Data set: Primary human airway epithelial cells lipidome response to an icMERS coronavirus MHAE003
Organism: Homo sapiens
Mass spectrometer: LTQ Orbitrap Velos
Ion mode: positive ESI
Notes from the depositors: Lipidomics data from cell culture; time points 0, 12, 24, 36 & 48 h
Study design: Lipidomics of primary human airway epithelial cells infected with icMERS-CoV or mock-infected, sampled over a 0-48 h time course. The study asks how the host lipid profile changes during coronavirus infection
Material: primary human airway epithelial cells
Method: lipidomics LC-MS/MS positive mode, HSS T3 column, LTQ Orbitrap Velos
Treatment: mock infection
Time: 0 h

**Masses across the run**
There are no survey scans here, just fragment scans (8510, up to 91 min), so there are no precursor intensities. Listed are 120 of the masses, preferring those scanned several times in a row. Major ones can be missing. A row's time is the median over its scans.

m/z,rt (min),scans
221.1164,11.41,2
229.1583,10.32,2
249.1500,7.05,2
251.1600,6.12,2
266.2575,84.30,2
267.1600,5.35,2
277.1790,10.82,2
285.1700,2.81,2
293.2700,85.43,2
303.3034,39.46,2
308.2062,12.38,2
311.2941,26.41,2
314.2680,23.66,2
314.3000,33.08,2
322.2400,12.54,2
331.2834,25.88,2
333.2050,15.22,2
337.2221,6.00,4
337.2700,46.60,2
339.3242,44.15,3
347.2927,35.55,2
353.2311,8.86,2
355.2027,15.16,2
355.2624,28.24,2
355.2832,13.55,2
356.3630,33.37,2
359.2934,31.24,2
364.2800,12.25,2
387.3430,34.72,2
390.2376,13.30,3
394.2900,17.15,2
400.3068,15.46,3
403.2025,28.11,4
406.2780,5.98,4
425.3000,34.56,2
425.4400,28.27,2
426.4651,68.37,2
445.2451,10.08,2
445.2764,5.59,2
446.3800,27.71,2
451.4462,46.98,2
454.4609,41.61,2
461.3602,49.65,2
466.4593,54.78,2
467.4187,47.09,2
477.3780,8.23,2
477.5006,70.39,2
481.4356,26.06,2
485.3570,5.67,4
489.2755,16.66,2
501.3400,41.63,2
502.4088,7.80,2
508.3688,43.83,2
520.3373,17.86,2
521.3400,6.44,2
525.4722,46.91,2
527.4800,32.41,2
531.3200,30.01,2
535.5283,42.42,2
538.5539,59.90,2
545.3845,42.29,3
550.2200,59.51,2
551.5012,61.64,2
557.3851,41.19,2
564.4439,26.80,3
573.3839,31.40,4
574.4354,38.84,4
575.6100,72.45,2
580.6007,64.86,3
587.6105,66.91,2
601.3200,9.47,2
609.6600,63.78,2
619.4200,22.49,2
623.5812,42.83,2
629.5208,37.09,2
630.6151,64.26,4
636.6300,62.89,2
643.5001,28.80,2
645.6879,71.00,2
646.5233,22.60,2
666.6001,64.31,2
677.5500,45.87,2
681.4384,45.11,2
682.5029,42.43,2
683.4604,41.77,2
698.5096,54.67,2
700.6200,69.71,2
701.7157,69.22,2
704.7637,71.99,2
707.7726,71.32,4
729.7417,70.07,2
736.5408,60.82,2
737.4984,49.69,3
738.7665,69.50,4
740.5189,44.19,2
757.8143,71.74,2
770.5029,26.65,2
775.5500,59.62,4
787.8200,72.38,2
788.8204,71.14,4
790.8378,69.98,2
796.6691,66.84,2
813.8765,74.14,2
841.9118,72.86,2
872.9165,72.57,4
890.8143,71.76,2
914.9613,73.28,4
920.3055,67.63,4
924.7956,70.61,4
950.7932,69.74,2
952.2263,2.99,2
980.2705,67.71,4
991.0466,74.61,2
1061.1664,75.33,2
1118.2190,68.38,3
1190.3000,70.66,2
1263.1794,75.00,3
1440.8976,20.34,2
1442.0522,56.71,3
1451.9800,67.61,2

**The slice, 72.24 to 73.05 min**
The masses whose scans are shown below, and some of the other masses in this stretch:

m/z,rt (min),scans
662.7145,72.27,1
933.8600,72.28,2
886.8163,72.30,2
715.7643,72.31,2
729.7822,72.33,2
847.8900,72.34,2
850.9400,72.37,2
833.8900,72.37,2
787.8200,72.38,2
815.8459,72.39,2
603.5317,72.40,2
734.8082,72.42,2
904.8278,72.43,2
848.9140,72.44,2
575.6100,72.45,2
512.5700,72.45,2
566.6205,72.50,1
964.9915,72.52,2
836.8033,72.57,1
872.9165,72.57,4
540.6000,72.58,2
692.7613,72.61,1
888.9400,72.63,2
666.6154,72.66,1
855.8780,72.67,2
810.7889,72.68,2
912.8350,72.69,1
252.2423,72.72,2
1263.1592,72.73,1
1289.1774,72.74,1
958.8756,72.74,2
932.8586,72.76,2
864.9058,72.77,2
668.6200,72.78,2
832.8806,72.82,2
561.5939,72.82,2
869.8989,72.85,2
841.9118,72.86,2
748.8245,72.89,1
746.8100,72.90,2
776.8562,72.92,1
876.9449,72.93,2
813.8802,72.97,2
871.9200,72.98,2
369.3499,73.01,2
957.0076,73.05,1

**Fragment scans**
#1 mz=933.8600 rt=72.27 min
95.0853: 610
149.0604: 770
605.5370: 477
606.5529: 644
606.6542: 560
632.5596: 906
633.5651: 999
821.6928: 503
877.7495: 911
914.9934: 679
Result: Best ion formula, uncertain: C63H113O4+.

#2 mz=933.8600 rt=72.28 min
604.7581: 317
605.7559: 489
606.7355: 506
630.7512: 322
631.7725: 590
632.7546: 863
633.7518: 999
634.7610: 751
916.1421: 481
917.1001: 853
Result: Best ion formula, uncertain: C63H113O4+.

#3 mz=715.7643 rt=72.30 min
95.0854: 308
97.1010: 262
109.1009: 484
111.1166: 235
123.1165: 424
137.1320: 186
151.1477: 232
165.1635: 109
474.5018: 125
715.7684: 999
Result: Formula candidates: C50H99O+ 0.29. Low-mass fragments fit 165.1635 C12H21+, 151.1477 C11H19+, 137.1320 C10H17+, 123.1165 C9H15+, 111.1166 C8H15+, 109.1009 C8H13+, 97.1010 C7H13+, 95.0854 C7H11+.

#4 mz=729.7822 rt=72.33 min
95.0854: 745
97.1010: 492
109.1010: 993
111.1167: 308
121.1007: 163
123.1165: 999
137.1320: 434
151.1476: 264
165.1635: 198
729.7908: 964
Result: Formula candidates: C51H101O+ 0.78. Top candidate: [M+H]+ of C51H100O. Assuming C51H101O+: fragment formulas: 165.1635 C12H21+, 151.1476 C11H19+, 137.1320 C10H17+, 123.1165 C9H15+, 121.1007 C9H13+, 111.1167 C8H15+, 109.1010 C8H13+, 97.1010 C7H13+, 95.0854 C7H11+.

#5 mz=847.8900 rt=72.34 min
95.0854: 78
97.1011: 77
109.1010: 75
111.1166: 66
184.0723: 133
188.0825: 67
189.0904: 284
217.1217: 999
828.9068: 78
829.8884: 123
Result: Low-mass fragments fit 111.1166 C8H15+, 109.1010 C8H13+, 97.1011 C7H13+, 95.0854 C7H11+.

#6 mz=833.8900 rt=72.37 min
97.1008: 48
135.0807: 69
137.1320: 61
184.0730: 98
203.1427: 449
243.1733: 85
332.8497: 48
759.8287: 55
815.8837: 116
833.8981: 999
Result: Losses from the precursor: H2O to 815.8837. Low-mass fragments fit 137.1320 C10H17+, 135.0807 C9H11O+, 97.1008 C7H13+.

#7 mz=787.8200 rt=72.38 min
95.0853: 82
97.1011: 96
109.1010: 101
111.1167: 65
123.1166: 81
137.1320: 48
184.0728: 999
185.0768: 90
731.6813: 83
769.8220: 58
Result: Low-mass fragments fit 123.1166 C9H15+, 111.1167 C8H15+, 109.1010 C8H13+, 97.1011 C7H13+, 95.0853 C7H11+.

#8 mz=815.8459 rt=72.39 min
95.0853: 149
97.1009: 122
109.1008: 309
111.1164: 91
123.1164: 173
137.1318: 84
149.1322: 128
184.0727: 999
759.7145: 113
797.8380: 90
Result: Low-mass fragments fit 149.1322 C11H17+, 137.1318 C10H17+, 123.1164 C9H15+, 111.1164 C8H15+, 109.1008 C8H13+, 97.1009 C7H13+, 95.0853 C7H11+.

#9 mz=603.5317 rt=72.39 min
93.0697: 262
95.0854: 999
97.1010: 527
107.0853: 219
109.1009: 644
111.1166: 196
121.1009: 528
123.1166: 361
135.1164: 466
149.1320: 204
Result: The ion is C39H71O4+.
Annotated peaks:
  m/z 149.1320 C11H17+
  m/z 135.1164 C10H15+
  m/z 123.1166 C9H15+
  m/z 121.1009 C9H13+
  m/z 111.1166 C8H15+
  m/z 109.1009 C8H13+
  m/z 107.0853 C8H11+
  m/z 97.1010 C7H13+
  m/z 95.0854 C7H11+
  m/z 93.0697 C7H9+

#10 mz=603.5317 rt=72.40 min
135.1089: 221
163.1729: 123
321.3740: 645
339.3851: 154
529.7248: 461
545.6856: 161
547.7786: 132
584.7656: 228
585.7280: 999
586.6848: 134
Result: Best ion formula, uncertain: C39H71O4+.

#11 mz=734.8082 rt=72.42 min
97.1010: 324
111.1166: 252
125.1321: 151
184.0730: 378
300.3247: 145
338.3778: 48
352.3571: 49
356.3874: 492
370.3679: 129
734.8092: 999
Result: Low-mass fragments fit 125.1321 C9H17+, 111.1166 C8H15+, 97.1010 C7H13+.

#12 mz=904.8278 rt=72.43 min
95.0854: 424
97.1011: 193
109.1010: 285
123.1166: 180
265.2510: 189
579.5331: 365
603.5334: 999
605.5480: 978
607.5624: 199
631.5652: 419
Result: Lipid: TG 54:2 (C57H106O6, [M+NH4]+).
Annotated peaks:
  m/z 631.5652 C41H75O4+
  m/z 607.5624 C39H75O4+
  m/z 605.5480 C39H73O4+
  m/z 603.5334 C39H71O4+
  m/z 579.5331 C37H71O4+
  m/z 265.2510 C18H33O+
  m/z 123.1166 C9H15+
  m/z 109.1010 C8H13+
  m/z 97.1011 C7H13+
  m/z 95.0854 C7H11+

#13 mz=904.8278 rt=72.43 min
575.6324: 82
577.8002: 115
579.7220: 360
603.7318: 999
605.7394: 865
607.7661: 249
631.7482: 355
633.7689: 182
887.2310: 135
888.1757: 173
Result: Best ion formula, uncertain: C57H110NO6+.

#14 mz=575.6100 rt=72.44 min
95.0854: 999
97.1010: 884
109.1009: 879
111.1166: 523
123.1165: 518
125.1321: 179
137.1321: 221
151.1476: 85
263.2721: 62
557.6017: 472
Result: C40H79O+; most likely C40H78O as [M+H]+. No structure assigned.
Annotated peaks:
  m/z 557.6017 C40H77+
  m/z 263.2721 C19H35+
  m/z 151.1476 C11H19+
  m/z 137.1321 C10H17+
  m/z 125.1321 C9H17+
  m/z 123.1165 C9H15+
  m/z 111.1166 C8H15+
  m/z 109.1009 C8H13+
  m/z 97.1010 C7H13+
  m/z 95.0854 C7H11+
Ranked candidates for C40H78O [M+H]+:
  C=C(CCCC(C)CCCC(C)CCCC(C)C)C(CO)CC=C(C)CCCC(C)CCCC(C)CCCC(C)C 0.04
  CC(=CCC(O)C=C(C)CCCC(C)CCCC(C)CCCC(C)C)CCCC(C)CCCC(C)CCCC(C)C 0.04
  CCCCCCCCC=CCCCCCCCCCCCCCCCCCCCCCCCCCCCCC(C)=O (in silico) 0.03
  none of these 0.89

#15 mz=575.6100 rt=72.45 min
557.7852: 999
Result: The ion is C40H79O+. A better scan would help confirm this. Much of the strong signal is not assigned to this ion.

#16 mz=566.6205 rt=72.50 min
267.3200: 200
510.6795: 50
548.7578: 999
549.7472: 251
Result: Reads as inorganic or metal-containing ion.

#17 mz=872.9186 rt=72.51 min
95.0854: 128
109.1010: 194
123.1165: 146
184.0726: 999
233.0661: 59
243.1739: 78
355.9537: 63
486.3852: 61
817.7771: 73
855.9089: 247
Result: Low-mass fragments fit 123.1165 C9H15+, 109.1010 C8H13+, 95.0854 C7H11+.

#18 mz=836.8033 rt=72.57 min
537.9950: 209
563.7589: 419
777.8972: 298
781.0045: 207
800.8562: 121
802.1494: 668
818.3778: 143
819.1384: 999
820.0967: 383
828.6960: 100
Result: Best ion formula, uncertain: C53H106NO5+. A better scan would help confirm this.

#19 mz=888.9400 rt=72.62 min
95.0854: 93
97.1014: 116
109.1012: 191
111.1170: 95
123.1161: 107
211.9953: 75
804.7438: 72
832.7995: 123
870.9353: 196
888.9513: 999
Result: Losses from the precursor: H2O to 870.9353. Low-mass fragments fit 123.1161 C9H15+, 111.1170 C8H15+, 109.1012 C8H13+, 97.1014 C7H13+, 95.0854 C7H11+.

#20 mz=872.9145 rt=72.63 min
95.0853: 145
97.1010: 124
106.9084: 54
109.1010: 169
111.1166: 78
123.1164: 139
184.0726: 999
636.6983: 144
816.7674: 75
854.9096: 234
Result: Losses from the precursor: H2O to 854.9096. Low-mass fragments fit 123.1164 C9H15+, 111.1166 C8H15+, 109.1010 C8H13+, 97.1010 C7H13+, 95.0853 C7H11+.

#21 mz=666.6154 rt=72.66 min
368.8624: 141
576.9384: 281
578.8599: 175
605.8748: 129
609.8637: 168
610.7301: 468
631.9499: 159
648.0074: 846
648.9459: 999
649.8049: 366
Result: Best ion formula, uncertain: C45H80NO2+. This ion alone may not settle the call.

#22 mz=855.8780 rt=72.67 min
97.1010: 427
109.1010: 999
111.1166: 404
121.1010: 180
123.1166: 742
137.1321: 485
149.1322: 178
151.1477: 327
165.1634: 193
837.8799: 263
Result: Low-mass fragments fit 165.1634 C12H21+, 151.1477 C11H19+, 149.1322 C11H17+, 137.1321 C10H17+, 123.1166 C9H15+, 121.1010 C9H13+, 111.1166 C8H15+, 109.1010 C8H13+, 97.1010 C7H13+.

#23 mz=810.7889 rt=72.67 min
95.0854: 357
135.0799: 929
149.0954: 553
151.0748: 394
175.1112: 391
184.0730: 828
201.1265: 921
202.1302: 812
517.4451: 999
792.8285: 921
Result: Low-mass fragments fit 95.0854 C7H11+.

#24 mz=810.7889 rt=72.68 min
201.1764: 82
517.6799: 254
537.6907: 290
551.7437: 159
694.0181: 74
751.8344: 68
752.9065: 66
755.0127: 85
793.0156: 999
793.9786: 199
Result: Best ion formula, uncertain: C51H104NO5+. A better scan would help confirm this.

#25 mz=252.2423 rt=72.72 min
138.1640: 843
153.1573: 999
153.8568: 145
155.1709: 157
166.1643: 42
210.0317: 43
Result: The ion is C15H30N3+. A better scan would help confirm this. Much of the strong signal is not assigned to this ion.

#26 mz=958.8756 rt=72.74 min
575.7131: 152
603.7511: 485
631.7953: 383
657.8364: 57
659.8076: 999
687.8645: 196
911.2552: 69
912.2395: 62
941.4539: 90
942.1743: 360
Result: Best ion formula, uncertain: C61H116NO6+.

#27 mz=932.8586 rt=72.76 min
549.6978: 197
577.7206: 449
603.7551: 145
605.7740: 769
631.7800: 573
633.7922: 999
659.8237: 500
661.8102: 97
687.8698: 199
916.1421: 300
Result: Best ion formula, uncertain: C59H114NO6+.

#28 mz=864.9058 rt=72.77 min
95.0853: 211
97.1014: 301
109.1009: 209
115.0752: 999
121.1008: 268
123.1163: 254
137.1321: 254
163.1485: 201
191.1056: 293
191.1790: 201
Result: Low-mass fragments fit 163.1485 C12H19+, 137.1321 C10H17+, 123.1163 C9H15+, 121.1008 C9H13+, 109.1009 C8H13+, 97.1014 C7H13+, 95.0853 C7H11+.

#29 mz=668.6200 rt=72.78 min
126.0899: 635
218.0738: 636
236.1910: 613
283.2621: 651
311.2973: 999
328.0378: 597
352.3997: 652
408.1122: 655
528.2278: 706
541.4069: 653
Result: Best ion formula, uncertain: C41H82NO5+. A better scan would help confirm this.

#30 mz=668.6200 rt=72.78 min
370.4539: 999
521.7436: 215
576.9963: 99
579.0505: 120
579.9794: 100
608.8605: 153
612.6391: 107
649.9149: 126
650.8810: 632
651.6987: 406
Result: Best ion formula, uncertain: C41H82NO5+. A better scan would help confirm this.

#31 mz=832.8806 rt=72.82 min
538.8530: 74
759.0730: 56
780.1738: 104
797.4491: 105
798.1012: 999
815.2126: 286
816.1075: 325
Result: Best ion formula, uncertain: C56H114NO2+. A better scan would help confirm this. Much of the strong signal is not assigned to this ion.

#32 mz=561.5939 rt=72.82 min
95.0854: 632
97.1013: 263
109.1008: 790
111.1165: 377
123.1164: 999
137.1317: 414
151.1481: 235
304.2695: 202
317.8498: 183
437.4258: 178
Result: Formula candidates: C39H77O+ 0.51. Top candidate: [M+H]+ of C39H76O. Assuming C39H77O+: assigned ions: 151.1481 C11H19+, 137.1317 C10H17+, 123.1164 C9H15+, 111.1165 C8H15+, 109.1008 C8H13+, 97.1013 C7H13+, 95.0854 C7H11+.

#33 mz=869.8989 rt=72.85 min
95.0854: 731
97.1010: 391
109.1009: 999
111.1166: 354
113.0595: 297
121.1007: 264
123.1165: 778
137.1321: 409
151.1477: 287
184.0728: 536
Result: Low-mass fragments fit 151.1477 C11H19+, 137.1321 C10H17+, 123.1165 C9H15+, 121.1007 C9H13+, 111.1166 C8H15+, 109.1009 C8H13+, 97.1010 C7H13+, 95.0854 C7H11+.

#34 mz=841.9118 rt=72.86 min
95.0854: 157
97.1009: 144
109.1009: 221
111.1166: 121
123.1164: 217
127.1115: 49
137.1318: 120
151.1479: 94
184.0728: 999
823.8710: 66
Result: Low-mass fragments fit 151.1479 C11H19+, 137.1318 C10H17+, 123.1164 C9H15+, 111.1166 C8H15+, 109.1009 C8H13+, 97.1009 C7H13+, 95.0854 C7H11+.

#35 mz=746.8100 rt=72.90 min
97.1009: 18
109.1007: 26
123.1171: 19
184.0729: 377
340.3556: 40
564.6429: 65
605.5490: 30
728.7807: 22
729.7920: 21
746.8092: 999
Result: Low-mass fragments fit 123.1171 C9H15+, 109.1007 C8H13+.

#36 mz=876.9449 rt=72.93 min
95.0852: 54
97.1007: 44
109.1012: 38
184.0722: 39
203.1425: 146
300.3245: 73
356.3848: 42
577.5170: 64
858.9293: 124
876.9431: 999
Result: Low-mass fragments fit 109.1012 C8H13+, 97.1007 C7H13+, 95.0852 C7H11+.

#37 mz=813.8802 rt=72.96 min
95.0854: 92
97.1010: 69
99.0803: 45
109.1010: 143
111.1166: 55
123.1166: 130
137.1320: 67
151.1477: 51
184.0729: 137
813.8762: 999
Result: Low-mass fragments fit 151.1477 C11H19+, 137.1320 C10H17+, 123.1166 C9H15+, 111.1166 C8H15+, 109.1010 C8H13+, 97.1010 C7H13+, 95.0854 C7H11+.

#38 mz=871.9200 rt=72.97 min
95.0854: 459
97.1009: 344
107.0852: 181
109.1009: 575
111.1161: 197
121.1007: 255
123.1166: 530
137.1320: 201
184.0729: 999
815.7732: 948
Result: Low-mass fragments fit 137.1320 C10H17+, 123.1166 C9H15+, 121.1007 C9H13+, 111.1161 C8H15+, 109.1009 C8H13+, 107.0852 C8H11+, 97.1009 C7H13+, 95.0854 C7H11+.

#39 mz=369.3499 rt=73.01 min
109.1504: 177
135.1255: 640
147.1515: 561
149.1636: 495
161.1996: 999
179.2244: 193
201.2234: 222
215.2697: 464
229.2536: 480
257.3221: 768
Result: The ion is C27H45+. A better scan would help confirm this. Much of the strong signal is not assigned to this ion.

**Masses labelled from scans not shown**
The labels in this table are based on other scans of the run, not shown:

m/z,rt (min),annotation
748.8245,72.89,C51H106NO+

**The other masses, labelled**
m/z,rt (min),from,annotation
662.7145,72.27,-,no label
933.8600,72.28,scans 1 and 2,tentatively C63H113O4+
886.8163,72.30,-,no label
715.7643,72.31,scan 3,no label
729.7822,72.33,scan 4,no label
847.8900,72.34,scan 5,no label
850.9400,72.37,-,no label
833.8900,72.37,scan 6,no label
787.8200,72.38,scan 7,no label
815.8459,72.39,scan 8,no label
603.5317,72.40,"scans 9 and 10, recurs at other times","C39H71O4+ (perhaps background, or a peak's tail)"
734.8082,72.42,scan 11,no label
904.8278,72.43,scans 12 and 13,"TG 54:2, C57H106O6 [M+NH4]+"
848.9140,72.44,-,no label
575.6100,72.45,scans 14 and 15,probably C40H78O [M+H]+
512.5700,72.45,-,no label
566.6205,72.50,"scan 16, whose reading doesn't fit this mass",no label
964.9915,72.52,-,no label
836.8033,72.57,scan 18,tentatively C53H106NO5+
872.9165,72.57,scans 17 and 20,no label
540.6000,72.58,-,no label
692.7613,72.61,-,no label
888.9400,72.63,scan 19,no label
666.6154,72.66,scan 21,tentatively C45H80NO2+
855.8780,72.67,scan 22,no label
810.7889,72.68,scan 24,tentatively C51H104NO5+
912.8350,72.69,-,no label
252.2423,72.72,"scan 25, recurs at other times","probably C15H30N3+ (the spectrum may be mixed) (perhaps background, or a peak's tail)"
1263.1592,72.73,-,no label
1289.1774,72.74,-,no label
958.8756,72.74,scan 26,tentatively C61H116NO6+
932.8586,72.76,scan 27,tentatively C59H114NO6+
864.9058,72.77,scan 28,no label
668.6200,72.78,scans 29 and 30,tentatively C41H82NO5+
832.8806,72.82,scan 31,tentatively C56H114NO2+ (the spectrum may be mixed)
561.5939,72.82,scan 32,no label
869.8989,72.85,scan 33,no label
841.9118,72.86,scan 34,no label
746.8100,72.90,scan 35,no label
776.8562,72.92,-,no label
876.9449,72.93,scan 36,no label
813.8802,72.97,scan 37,no label
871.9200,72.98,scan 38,no label
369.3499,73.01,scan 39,probably C27H45+ (the spectrum may be mixed)
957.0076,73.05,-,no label